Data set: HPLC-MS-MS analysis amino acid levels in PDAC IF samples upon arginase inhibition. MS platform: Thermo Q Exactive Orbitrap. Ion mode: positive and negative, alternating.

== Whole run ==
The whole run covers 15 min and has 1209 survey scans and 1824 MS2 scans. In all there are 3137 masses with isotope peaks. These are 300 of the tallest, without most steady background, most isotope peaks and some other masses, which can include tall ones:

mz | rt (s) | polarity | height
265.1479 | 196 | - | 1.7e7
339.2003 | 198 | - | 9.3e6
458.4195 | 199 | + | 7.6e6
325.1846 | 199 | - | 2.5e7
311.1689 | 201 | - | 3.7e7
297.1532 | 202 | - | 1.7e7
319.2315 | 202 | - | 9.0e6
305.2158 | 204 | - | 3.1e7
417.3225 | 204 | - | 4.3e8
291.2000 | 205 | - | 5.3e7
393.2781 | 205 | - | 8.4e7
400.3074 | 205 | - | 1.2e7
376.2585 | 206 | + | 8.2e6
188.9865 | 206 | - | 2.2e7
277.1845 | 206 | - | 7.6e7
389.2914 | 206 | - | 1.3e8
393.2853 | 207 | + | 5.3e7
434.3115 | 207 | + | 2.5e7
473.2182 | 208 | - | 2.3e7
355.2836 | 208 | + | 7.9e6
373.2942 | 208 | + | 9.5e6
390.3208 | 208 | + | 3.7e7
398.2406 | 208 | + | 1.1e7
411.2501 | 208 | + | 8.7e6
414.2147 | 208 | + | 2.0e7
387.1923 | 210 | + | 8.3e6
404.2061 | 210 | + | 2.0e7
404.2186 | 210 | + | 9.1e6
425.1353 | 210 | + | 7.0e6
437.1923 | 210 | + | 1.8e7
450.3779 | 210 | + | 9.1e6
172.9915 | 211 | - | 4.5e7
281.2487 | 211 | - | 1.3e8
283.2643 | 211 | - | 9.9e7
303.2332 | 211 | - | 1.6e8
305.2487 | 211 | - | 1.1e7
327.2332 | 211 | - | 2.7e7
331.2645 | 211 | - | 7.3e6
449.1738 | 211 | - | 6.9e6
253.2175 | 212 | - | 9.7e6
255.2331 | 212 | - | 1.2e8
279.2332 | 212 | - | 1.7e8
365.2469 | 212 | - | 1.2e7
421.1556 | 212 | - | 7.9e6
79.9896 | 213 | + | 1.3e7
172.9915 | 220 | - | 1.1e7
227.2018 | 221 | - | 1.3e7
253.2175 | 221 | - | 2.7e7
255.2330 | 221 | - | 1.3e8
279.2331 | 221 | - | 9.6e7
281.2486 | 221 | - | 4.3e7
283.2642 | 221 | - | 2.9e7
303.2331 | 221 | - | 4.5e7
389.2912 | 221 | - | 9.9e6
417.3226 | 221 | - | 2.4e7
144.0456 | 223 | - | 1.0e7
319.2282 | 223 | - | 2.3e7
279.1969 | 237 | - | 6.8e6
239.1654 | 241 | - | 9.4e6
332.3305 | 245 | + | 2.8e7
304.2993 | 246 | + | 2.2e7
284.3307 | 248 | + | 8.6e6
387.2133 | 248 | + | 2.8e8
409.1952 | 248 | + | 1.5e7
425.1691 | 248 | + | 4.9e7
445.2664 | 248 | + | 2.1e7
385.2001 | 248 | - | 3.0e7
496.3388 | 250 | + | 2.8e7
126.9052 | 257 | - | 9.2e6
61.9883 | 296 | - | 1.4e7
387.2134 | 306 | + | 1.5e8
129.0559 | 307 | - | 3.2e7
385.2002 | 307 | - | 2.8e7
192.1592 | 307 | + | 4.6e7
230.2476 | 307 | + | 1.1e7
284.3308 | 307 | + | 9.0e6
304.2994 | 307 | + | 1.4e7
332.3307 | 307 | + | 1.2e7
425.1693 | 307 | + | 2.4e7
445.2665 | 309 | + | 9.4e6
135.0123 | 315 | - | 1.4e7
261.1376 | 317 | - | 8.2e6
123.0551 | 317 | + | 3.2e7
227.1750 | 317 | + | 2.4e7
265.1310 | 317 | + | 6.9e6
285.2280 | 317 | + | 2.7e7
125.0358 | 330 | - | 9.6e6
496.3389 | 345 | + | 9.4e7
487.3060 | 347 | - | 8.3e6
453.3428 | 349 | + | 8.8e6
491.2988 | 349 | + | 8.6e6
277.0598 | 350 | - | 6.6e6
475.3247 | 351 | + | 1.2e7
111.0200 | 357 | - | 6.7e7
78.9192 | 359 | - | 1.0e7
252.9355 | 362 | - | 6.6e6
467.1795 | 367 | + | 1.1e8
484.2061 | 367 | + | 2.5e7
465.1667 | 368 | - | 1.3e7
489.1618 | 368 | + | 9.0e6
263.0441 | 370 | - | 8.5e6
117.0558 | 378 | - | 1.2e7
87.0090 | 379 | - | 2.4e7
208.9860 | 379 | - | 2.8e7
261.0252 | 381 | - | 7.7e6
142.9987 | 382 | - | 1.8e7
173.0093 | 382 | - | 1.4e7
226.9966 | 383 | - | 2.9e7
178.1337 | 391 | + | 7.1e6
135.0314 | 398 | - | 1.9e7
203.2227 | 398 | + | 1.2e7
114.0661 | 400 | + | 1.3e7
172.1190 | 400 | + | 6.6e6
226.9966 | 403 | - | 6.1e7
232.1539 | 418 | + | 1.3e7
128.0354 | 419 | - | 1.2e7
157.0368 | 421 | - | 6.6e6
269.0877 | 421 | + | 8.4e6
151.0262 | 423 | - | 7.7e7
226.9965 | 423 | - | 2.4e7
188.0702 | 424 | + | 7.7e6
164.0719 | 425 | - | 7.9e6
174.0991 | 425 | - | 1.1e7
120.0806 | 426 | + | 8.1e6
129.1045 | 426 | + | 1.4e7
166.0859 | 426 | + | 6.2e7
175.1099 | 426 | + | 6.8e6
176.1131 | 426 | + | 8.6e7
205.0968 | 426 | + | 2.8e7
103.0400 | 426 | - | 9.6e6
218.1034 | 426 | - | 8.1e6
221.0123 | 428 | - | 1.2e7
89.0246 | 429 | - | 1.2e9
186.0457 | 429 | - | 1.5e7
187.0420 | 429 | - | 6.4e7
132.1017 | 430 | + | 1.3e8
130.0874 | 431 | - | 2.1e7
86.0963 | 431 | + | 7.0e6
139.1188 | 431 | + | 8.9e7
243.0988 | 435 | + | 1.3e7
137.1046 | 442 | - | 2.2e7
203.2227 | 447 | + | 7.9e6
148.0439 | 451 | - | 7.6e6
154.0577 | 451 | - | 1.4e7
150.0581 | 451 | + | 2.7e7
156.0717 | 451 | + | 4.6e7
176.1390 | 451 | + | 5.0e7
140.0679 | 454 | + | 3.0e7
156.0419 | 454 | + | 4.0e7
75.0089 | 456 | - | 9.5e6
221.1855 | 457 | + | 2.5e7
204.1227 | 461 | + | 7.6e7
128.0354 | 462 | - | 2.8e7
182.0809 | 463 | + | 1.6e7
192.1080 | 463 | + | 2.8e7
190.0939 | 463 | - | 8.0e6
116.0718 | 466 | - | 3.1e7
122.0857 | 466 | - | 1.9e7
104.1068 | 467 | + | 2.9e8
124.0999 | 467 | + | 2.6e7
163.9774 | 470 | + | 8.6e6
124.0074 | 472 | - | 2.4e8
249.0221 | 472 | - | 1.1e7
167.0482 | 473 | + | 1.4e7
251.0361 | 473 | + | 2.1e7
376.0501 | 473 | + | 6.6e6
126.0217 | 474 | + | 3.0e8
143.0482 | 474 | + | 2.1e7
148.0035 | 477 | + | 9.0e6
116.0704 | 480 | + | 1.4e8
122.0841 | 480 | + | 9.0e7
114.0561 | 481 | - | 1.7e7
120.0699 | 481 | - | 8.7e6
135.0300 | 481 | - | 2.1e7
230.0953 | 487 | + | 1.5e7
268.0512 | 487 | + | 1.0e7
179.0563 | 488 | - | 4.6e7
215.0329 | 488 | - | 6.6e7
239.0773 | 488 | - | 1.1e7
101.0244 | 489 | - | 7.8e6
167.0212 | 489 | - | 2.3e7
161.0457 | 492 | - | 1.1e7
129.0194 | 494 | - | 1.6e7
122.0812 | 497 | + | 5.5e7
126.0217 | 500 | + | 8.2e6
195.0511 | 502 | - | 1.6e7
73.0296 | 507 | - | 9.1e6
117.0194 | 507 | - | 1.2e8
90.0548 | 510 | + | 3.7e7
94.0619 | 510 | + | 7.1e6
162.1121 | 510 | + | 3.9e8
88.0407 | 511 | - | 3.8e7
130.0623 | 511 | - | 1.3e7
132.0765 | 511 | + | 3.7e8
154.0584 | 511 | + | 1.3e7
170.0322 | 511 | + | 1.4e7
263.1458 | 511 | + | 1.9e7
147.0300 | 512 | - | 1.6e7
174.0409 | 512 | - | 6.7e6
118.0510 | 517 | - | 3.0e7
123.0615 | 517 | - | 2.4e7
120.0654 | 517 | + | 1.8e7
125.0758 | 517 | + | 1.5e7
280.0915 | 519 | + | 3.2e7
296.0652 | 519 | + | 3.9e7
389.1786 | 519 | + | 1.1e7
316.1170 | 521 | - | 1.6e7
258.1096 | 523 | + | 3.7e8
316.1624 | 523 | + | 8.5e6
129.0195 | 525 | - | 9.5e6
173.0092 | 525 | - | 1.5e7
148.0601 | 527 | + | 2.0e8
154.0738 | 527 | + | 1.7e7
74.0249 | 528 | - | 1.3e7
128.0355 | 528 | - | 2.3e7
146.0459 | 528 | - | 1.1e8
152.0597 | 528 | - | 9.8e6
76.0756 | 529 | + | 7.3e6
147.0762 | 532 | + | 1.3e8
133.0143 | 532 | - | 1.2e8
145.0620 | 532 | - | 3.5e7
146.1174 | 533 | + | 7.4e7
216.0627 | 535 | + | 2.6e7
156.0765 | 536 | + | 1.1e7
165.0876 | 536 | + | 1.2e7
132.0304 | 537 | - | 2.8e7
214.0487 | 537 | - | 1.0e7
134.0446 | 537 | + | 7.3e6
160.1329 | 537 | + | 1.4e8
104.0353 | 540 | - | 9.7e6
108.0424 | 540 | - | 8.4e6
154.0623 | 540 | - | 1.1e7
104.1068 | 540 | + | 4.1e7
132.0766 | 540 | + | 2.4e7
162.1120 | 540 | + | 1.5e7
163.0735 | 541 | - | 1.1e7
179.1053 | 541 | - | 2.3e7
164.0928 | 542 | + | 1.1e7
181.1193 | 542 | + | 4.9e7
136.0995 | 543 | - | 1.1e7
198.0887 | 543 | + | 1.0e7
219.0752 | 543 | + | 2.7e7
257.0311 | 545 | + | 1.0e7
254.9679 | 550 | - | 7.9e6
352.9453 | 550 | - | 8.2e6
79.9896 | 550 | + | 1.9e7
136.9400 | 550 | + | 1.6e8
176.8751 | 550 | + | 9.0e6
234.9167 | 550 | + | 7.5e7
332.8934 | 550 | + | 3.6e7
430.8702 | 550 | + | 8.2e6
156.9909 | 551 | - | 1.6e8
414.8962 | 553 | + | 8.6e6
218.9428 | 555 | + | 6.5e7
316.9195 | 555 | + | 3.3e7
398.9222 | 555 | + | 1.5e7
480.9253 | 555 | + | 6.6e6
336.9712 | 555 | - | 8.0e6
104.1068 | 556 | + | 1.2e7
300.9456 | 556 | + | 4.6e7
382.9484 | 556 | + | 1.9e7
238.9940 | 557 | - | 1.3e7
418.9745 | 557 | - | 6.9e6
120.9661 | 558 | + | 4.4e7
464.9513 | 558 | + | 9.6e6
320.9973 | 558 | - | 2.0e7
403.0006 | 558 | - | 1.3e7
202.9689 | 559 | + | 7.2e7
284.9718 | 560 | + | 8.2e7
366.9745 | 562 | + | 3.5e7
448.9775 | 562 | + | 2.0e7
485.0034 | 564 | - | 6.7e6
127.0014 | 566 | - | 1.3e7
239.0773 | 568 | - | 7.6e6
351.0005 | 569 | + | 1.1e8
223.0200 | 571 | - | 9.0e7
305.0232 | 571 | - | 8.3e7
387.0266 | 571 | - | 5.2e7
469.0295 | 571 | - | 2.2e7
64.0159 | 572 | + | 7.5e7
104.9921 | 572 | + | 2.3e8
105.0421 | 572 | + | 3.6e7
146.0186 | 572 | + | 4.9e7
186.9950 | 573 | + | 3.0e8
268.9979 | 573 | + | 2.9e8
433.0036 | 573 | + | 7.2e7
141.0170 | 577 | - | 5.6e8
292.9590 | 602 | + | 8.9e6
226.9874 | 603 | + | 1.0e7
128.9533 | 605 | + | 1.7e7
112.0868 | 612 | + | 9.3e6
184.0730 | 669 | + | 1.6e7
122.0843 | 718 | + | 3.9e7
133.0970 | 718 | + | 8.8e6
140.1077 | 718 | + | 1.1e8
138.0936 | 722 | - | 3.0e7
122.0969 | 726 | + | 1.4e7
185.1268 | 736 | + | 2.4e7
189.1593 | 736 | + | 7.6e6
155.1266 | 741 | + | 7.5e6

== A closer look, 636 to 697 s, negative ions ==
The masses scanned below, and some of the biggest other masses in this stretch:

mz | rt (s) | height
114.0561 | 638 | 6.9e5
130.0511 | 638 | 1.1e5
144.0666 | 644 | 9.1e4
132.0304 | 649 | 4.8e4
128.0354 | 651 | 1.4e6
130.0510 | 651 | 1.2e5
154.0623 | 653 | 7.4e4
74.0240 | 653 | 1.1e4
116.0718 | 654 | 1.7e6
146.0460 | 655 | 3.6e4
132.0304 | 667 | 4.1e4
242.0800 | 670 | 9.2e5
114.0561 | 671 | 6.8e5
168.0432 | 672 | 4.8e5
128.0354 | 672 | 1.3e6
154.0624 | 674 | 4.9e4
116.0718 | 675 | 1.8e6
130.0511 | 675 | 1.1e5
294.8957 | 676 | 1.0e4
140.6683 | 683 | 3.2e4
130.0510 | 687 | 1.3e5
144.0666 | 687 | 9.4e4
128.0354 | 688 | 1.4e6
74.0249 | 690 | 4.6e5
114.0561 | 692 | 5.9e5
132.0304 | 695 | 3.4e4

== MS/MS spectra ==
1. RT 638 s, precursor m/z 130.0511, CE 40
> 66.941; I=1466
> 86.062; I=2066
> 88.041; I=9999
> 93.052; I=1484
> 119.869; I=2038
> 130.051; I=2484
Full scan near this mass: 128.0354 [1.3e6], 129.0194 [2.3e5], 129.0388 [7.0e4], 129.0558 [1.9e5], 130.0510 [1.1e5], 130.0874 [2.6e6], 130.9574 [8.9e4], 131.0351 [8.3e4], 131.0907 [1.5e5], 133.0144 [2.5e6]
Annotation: Ion formula C5H8NO3-; adduct and structure open. (p = 0.97) Class: Carboxylic acids and derivatives. This scan alone may not settle the call. The spectrum may be mixed.
Annotated peaks:
- m/z 86.062 C4H8NO-
- m/z 88.041 C3H6NO2-
- m/z 130.051 C5H8NO3- (precursor)

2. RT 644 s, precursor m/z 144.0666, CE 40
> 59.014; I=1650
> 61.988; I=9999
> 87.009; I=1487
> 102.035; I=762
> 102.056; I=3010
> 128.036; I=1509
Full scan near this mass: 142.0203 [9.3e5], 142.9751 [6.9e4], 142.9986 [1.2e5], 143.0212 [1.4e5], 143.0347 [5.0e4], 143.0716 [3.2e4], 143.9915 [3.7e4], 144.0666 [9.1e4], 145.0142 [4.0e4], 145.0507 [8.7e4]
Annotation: Best ion formula, uncertain: C6H10NO3-. (p = 0.82).
Annotated peaks:
- m/z 59.014 C2H3O2-
- m/z 87.009 C3H3O3-
- m/z 102.056 C4H8NO2-
- m/z 128.036 C5H6NO3-

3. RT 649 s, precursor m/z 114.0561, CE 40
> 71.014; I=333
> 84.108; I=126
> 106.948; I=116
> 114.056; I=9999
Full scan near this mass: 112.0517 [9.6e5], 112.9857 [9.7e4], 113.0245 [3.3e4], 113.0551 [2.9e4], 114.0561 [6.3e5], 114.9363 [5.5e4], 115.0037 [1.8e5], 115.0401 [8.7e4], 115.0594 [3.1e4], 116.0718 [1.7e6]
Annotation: Ion C5H8NO2-, likely [M-H]- of C5H9NO2; structure open. This scan alone may not settle the call. (p = 0.82).
Annotated peaks:
- m/z 71.014 C3H3O2-
- m/z 114.056 C5H8NO2- (precursor)

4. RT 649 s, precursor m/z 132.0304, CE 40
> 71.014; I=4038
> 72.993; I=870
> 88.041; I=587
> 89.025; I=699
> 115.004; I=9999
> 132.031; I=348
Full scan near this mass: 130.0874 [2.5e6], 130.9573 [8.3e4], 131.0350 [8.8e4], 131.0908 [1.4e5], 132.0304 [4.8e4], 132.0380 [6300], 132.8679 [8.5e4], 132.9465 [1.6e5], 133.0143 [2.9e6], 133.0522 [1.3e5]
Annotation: [M-H]- of C4H7NO4: Aspartic acid, NC(CC(=O)O)C(=O)O. (p = 0.95). Class: Carboxylic acids and derivatives.
Ranked candidates for C4H7NO4 [M-H]-:
- Aspartic acid, NC(CC(=O)O)C(=O)O: 0.95
- something else: 0.05
Annotated peaks:
- m/z 71.014 C3H3O2-
- m/z 72.993 C2HO3-
- m/z 88.041 C3H6NO2-
- m/z 89.025 C3H5O3-
- m/z 115.004 C4H3O4-
- m/z 132.031 C4H6NO4- (precursor)

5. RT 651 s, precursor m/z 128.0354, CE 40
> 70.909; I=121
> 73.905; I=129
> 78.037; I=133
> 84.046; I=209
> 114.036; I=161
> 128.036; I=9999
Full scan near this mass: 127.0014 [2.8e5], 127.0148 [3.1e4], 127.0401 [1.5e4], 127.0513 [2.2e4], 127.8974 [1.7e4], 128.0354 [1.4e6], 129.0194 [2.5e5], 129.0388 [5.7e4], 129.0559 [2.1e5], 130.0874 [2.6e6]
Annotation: Ion formula C5H6NO3-; adduct and structure open. This scan alone may not settle the call.

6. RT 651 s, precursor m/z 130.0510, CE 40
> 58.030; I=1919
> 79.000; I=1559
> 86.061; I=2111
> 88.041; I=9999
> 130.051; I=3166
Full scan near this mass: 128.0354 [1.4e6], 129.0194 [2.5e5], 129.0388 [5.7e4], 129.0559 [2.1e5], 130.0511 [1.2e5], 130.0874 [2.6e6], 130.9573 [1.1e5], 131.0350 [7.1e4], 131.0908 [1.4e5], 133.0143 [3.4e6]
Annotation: Ion formula C5H8NO3-; adduct and structure open. (p = 1.00). Class: Carboxylic acids and derivatives.
Annotated peaks:
- m/z 58.030 C2H4NO-
- m/z 86.061 C4H8NO-
- m/z 88.041 C3H6NO2-
- m/z 130.051 C5H8NO3- (precursor)

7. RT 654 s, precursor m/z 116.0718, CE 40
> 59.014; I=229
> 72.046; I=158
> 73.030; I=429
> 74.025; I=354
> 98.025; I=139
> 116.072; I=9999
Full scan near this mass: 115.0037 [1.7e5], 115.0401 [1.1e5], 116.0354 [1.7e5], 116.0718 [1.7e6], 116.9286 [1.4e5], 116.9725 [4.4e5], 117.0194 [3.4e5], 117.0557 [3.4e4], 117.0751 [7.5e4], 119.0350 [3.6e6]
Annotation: Ion formula C5H10NO2-; adduct and structure open. (p = 1.00).
Annotated peaks:
- m/z 59.014 C2H3O2-
- m/z 72.046 C3H6NO-
- m/z 73.030 C3H5O2-
- m/z 74.025 C2H4NO2-
- m/z 116.072 C5H10NO2- (precursor)

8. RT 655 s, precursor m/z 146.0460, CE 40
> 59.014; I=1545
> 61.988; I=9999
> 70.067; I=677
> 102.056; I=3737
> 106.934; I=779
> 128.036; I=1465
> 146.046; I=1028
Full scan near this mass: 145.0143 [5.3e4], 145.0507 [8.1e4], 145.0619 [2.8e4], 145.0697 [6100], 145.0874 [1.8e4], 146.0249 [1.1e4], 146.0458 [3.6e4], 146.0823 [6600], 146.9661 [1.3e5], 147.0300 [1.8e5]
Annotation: Ion formula C5H8NO4-; adduct and structure open. (p = 1.00). Class: Carboxylic acids and derivatives.
Annotated peaks:
- m/z 59.014 C2H3O2-
- m/z 102.056 C4H8NO2-
- m/z 128.036 C5H6NO3-
- m/z 146.046 C5H8NO4- (precursor)

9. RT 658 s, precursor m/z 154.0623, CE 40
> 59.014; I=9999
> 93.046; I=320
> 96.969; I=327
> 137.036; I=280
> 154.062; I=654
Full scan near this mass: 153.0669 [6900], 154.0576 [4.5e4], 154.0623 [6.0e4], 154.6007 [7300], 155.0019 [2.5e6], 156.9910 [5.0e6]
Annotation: Ion formula C6H8N3O2-; adduct and structure open. (p = 0.99). Class: Carboxylic acids and derivatives.
Annotated peaks:
- m/z 59.014 C2H3O2-
- m/z 154.062 C6H8N3O2- (precursor)

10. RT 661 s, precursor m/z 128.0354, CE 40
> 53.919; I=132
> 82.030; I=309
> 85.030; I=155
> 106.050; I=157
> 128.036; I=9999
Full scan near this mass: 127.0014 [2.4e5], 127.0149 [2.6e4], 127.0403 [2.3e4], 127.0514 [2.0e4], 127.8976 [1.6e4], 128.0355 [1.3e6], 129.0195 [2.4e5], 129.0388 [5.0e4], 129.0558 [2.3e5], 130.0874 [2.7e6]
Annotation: Ion formula C5H6NO3-; adduct and structure open. (p = 0.92).
Annotated peaks:
- m/z 82.030 C4H4NO-
- m/z 85.030 C4H5O2-
- m/z 128.036 C5H6NO3- (precursor)

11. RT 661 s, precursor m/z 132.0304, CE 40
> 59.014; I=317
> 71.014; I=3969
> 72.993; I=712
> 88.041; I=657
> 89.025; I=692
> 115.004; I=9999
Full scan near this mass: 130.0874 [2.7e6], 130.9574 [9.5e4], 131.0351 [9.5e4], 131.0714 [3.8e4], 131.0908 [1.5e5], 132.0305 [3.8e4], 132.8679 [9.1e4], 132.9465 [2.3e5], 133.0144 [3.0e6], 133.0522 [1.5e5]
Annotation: Ion formula C4H6NO4-; adduct and structure open. (p = 1.00).
Annotated peaks:
- m/z 71.014 C3H3O2-
- m/z 72.993 C2HO3-
- m/z 88.041 C3H6NO2-
- m/z 89.025 C3H5O3-
- m/z 115.004 C4H3O4-

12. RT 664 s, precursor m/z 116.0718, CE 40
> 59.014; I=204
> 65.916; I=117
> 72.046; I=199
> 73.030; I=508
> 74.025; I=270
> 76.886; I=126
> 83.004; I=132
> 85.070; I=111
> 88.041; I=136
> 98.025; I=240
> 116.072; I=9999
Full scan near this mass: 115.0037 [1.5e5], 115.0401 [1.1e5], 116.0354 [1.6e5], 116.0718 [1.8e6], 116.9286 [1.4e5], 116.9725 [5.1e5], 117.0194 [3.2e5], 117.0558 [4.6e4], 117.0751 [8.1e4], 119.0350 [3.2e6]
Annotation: Ion formula C5H10NO2-; adduct and structure open. (p = 1.00).
Annotated peaks:
- m/z 59.014 C2H3O2-
- m/z 72.046 C3H6NO-
- m/z 73.030 C3H5O2-
- m/z 74.025 C2H4NO2-
- m/z 88.041 C3H6NO2-
- m/z 116.072 C5H10NO2- (precursor)

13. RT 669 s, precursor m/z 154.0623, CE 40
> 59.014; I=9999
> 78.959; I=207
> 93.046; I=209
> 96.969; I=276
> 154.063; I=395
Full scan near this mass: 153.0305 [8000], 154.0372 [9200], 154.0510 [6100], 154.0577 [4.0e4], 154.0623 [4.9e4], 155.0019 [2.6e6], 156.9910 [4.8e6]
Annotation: Ion formula C6H8N3O2-; adduct and structure open. (p = 0.99). Class: Carboxylic acids and derivatives.
Annotated peaks:
- m/z 59.014 C2H3O2-
- m/z 154.063 C6H8N3O2- (precursor)

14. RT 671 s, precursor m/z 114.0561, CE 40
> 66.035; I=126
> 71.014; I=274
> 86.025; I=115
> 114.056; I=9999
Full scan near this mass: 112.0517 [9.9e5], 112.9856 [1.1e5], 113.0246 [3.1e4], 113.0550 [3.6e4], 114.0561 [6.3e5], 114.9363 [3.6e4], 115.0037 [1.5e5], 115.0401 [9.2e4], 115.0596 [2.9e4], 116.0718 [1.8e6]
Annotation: Ion formula C5H8NO2-; adduct and structure open. (p = 0.94).
Annotated peaks:
- m/z 66.035 C4H4N-
- m/z 71.014 C3H3O2-
- m/z 86.025 C3H4NO2-
- m/z 114.056 C5H8NO2- (precursor)

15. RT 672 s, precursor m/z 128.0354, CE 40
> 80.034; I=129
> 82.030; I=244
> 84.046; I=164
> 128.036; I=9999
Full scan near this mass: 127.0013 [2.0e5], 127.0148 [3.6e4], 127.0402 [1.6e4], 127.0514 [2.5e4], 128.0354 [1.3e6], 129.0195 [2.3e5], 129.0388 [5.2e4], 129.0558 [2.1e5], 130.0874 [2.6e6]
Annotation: Ion formula C5H6NO3-; adduct and structure open. (p = 0.99).
Annotated peaks:
- m/z 82.030 C4H4NO-
- m/z 84.046 C4H6NO-
- m/z 128.036 C5H6NO3- (precursor)

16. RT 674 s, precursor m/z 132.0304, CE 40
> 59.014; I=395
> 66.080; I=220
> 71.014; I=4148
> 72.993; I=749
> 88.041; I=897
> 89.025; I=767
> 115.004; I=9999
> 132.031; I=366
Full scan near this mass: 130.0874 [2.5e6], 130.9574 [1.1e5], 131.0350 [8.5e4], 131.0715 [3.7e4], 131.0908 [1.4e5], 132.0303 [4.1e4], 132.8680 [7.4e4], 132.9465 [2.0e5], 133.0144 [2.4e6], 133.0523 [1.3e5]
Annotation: Ion formula C4H6NO4-; adduct and structure open. (p = 1.00). Class: Carboxylic acids and derivatives.
Annotated peaks:
- m/z 71.014 C3H3O2-
- m/z 72.993 C2HO3-
- m/z 88.041 C3H6NO2-
- m/z 89.025 C3H5O3-
- m/z 115.004 C4H3O4-
- m/z 132.031 C4H6NO4- (precursor)

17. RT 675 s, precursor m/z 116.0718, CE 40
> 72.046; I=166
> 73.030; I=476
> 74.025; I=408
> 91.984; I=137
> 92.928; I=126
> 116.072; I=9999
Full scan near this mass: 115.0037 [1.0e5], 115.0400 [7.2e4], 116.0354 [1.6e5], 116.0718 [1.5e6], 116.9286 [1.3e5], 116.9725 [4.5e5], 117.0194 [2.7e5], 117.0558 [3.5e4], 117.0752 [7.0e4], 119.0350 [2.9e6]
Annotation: Ion formula C5H10NO2-; adduct and structure open. (p = 1.00).
Annotated peaks:
- m/z 72.046 C3H6NO-
- m/z 73.030 C3H5O2-
- m/z 74.025 C2H4NO2-
- m/z 116.072 C5H10NO2- (precursor)

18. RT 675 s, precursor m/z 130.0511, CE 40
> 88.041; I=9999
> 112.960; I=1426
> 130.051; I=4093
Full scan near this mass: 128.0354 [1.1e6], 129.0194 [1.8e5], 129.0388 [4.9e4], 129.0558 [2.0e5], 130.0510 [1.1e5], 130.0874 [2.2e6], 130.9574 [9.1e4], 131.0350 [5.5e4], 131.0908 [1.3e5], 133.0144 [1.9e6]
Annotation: Ion formula C5H8NO3-; adduct and structure open. This scan alone may not settle the call. (p = 0.98) The spectrum may be mixed.
Annotated peaks:
- m/z 88.041 C3H6NO2-
- m/z 130.051 C5H8NO3- (precursor)

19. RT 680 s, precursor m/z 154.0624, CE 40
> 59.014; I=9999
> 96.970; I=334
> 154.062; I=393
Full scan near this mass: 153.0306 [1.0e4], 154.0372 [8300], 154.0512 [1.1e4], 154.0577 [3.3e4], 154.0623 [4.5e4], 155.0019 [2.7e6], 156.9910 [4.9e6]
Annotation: Ion formula C6H8N3O2-; adduct and structure open. (p = 0.99). Class: Carboxylic acids and derivatives.
Annotated peaks:
- m/z 59.014 C2H3O2-
- m/z 154.062 C6H8N3O2- (precursor)

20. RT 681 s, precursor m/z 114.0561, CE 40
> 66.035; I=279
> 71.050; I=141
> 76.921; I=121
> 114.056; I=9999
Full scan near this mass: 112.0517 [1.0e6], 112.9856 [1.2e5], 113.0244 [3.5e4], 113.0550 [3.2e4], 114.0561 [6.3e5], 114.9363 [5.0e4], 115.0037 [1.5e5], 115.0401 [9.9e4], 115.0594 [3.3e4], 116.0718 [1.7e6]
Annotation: Ion formula C5H8NO2-; adduct and structure open. (p = 0.91).
Annotated peaks:
- m/z 66.035 C4H4N-
- m/z 71.050 C4H7O-
- m/z 114.056 C5H8NO2- (precursor)

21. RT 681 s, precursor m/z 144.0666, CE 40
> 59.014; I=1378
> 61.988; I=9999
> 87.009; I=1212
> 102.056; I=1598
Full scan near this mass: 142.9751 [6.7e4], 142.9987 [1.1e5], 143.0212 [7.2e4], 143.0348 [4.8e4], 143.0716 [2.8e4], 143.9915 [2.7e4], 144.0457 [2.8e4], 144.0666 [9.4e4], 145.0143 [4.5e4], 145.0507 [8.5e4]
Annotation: Best ion formula, uncertain: C6H10NO3-. (p = 0.82).
Annotated peaks:
- m/z 59.014 C2H3O2-
- m/z 87.009 C3H3O3-
- m/z 102.056 C4H8NO2-

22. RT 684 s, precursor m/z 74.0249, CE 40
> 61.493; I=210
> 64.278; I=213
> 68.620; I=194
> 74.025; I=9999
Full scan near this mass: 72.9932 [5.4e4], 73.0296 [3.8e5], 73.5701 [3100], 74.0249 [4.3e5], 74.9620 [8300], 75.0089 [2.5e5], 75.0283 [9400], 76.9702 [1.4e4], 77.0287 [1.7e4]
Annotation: Ion formula C2H4NO2-; adduct and structure open. May be an in-source fragment.

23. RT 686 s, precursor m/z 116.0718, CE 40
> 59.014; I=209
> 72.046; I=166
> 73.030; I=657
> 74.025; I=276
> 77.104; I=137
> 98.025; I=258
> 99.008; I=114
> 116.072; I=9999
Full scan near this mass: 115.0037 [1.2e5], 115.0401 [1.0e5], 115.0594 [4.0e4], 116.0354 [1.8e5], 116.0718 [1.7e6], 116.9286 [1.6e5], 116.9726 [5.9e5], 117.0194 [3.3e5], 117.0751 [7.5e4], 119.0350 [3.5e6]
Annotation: Ion formula C5H10NO2-; adduct and structure open. (p = 1.00).
Annotated peaks:
- m/z 59.014 C2H3O2-
- m/z 72.046 C3H6NO-
- m/z 73.030 C3H5O2-
- m/z 74.025 C2H4NO2-
- m/z 116.072 C5H10NO2- (precursor)

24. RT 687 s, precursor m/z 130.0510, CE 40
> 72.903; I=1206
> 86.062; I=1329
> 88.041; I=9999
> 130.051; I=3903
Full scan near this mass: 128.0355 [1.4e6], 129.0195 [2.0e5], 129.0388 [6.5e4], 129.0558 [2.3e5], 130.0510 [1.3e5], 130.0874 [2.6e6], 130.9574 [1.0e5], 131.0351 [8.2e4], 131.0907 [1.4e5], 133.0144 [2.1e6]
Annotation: Ion formula C5H8NO3-; adduct and structure open. (p = 1.00).
Annotated peaks:
- m/z 86.062 C4H8NO-
- m/z 88.041 C3H6NO2-
- m/z 130.051 C5H8NO3- (precursor)

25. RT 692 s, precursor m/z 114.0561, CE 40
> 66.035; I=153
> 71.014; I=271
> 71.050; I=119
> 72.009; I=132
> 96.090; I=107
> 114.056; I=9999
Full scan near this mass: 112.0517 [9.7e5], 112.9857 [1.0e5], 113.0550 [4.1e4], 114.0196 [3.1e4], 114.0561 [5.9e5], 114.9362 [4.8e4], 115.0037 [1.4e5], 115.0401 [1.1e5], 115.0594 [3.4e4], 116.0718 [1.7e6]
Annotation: Ion C5H8NO2-, likely [M-H]- of C5H9NO2; structure open. (p = 0.86). Class: Carboxylic acids and derivatives.
Ranked candidates for C5H9NO2 [M-H]-:
- 4-methylazetidine-2-carboxylic acid, CC1CC(C(=O)O)N1: 0.07
- 3-aminocyclobutane-1-carboxylic acid, NC1CC(C(=O)O)C1: 0.06
- Allylglycine, C=CCC(N)C(=O)O: 0.04
- something else: 0.83
Annotated peaks:
- m/z 66.035 C4H4N-
- m/z 71.014 C3H3O2-
- m/z 71.050 C4H7O-
- m/z 72.009 C2H2NO2-
- m/z 114.056 C5H8NO2- (precursor)

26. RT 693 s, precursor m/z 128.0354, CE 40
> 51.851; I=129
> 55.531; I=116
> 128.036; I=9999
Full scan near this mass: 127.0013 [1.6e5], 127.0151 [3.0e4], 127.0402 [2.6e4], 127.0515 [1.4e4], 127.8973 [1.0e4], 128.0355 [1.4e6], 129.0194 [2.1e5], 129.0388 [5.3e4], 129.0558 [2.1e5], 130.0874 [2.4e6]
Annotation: Ion formula C5H6NO3-; adduct and structure open. This scan alone may not settle the call.

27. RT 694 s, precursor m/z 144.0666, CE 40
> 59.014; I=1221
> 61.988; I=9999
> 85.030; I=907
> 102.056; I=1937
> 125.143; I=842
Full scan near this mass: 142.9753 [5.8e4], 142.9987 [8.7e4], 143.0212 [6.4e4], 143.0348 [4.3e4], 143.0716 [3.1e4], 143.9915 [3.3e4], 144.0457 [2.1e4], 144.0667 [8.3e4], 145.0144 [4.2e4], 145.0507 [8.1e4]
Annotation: Best ion formula, uncertain: C6H10NO3-. (p = 0.82).
Annotated peaks:
- m/z 59.014 C2H3O2-
- m/z 85.030 C4H5O2-
- m/z 102.056 C4H8NO2-

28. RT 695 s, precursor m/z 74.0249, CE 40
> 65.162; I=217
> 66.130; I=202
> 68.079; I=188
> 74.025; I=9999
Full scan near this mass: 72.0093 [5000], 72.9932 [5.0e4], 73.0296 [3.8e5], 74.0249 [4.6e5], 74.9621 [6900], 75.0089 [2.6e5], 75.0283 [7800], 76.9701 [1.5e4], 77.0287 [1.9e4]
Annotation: Ion formula C2H4NO2-; adduct and structure open. May be an in-source fragment.

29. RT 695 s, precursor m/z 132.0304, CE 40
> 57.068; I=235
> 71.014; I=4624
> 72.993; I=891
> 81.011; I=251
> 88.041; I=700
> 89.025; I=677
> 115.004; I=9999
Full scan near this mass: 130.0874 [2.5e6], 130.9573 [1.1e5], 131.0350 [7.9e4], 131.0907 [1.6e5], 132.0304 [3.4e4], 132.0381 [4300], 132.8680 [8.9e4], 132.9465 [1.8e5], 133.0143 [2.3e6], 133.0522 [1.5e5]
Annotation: Ion formula C4H6NO4-; adduct and structure open. (p = 1.00). Class: Carboxylic acids and derivatives.
Annotated peaks:
- m/z 71.014 C3H3O2-
- m/z 72.993 C2HO3-
- m/z 88.041 C3H6NO2-
- m/z 89.025 C3H5O3-
- m/z 115.004 C4H3O4-

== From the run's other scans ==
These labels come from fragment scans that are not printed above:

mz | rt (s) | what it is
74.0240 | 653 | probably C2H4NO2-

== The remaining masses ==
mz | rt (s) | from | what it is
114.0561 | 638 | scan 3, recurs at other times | probably C5H9NO2 [M-H]- (perhaps background, or a peak's tail)
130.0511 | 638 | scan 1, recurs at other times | probably C5H8NO3- (the spectrum may be mixed) (perhaps background, or a peak's tail)
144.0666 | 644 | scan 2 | tentatively C6H10NO3-
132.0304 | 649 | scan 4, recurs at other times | Aspartic acid, C4H7NO4 [M-H]- (perhaps background, or a peak's tail)
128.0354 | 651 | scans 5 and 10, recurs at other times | probably C5H6NO3- (perhaps background, or a peak's tail)
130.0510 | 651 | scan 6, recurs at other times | C5H8NO3- (perhaps background, or a peak's tail)
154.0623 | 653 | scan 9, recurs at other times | C6H8N3O2- (perhaps background, or a peak's tail)
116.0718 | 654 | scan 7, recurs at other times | C5H10NO2- (perhaps background, or a peak's tail)
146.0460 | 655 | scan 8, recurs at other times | C5H8NO4- (perhaps background, or a peak's tail)
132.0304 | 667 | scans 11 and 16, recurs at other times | C4H6NO4- (perhaps background, or a peak's tail)
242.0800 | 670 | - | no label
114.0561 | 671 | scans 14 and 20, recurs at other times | C5H8NO2- (perhaps background, or a peak's tail)
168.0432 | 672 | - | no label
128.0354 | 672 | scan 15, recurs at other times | C5H6NO3- (perhaps background, or a peak's tail)
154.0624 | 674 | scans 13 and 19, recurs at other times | C6H8N3O2- (perhaps background, or a peak's tail)
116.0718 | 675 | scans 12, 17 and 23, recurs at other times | C5H10NO2- (perhaps background, or a peak's tail)
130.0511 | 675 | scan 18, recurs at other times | probably C5H8NO3- (the spectrum may be mixed) (perhaps background, or a peak's tail)
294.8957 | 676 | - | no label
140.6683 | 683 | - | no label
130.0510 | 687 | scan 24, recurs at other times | C5H8NO3- (perhaps background, or a peak's tail)
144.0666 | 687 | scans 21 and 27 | tentatively C6H10NO3-
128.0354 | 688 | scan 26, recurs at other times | probably C5H6NO3- (perhaps background, or a peak's tail)
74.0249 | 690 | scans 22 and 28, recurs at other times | probably C2H4NO2- (perhaps background, or a peak's tail)
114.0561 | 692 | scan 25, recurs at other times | probably C5H9NO2 [M-H]- (perhaps background, or a peak's tail)
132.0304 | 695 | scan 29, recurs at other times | C4H6NO4- (perhaps background, or a peak's tail)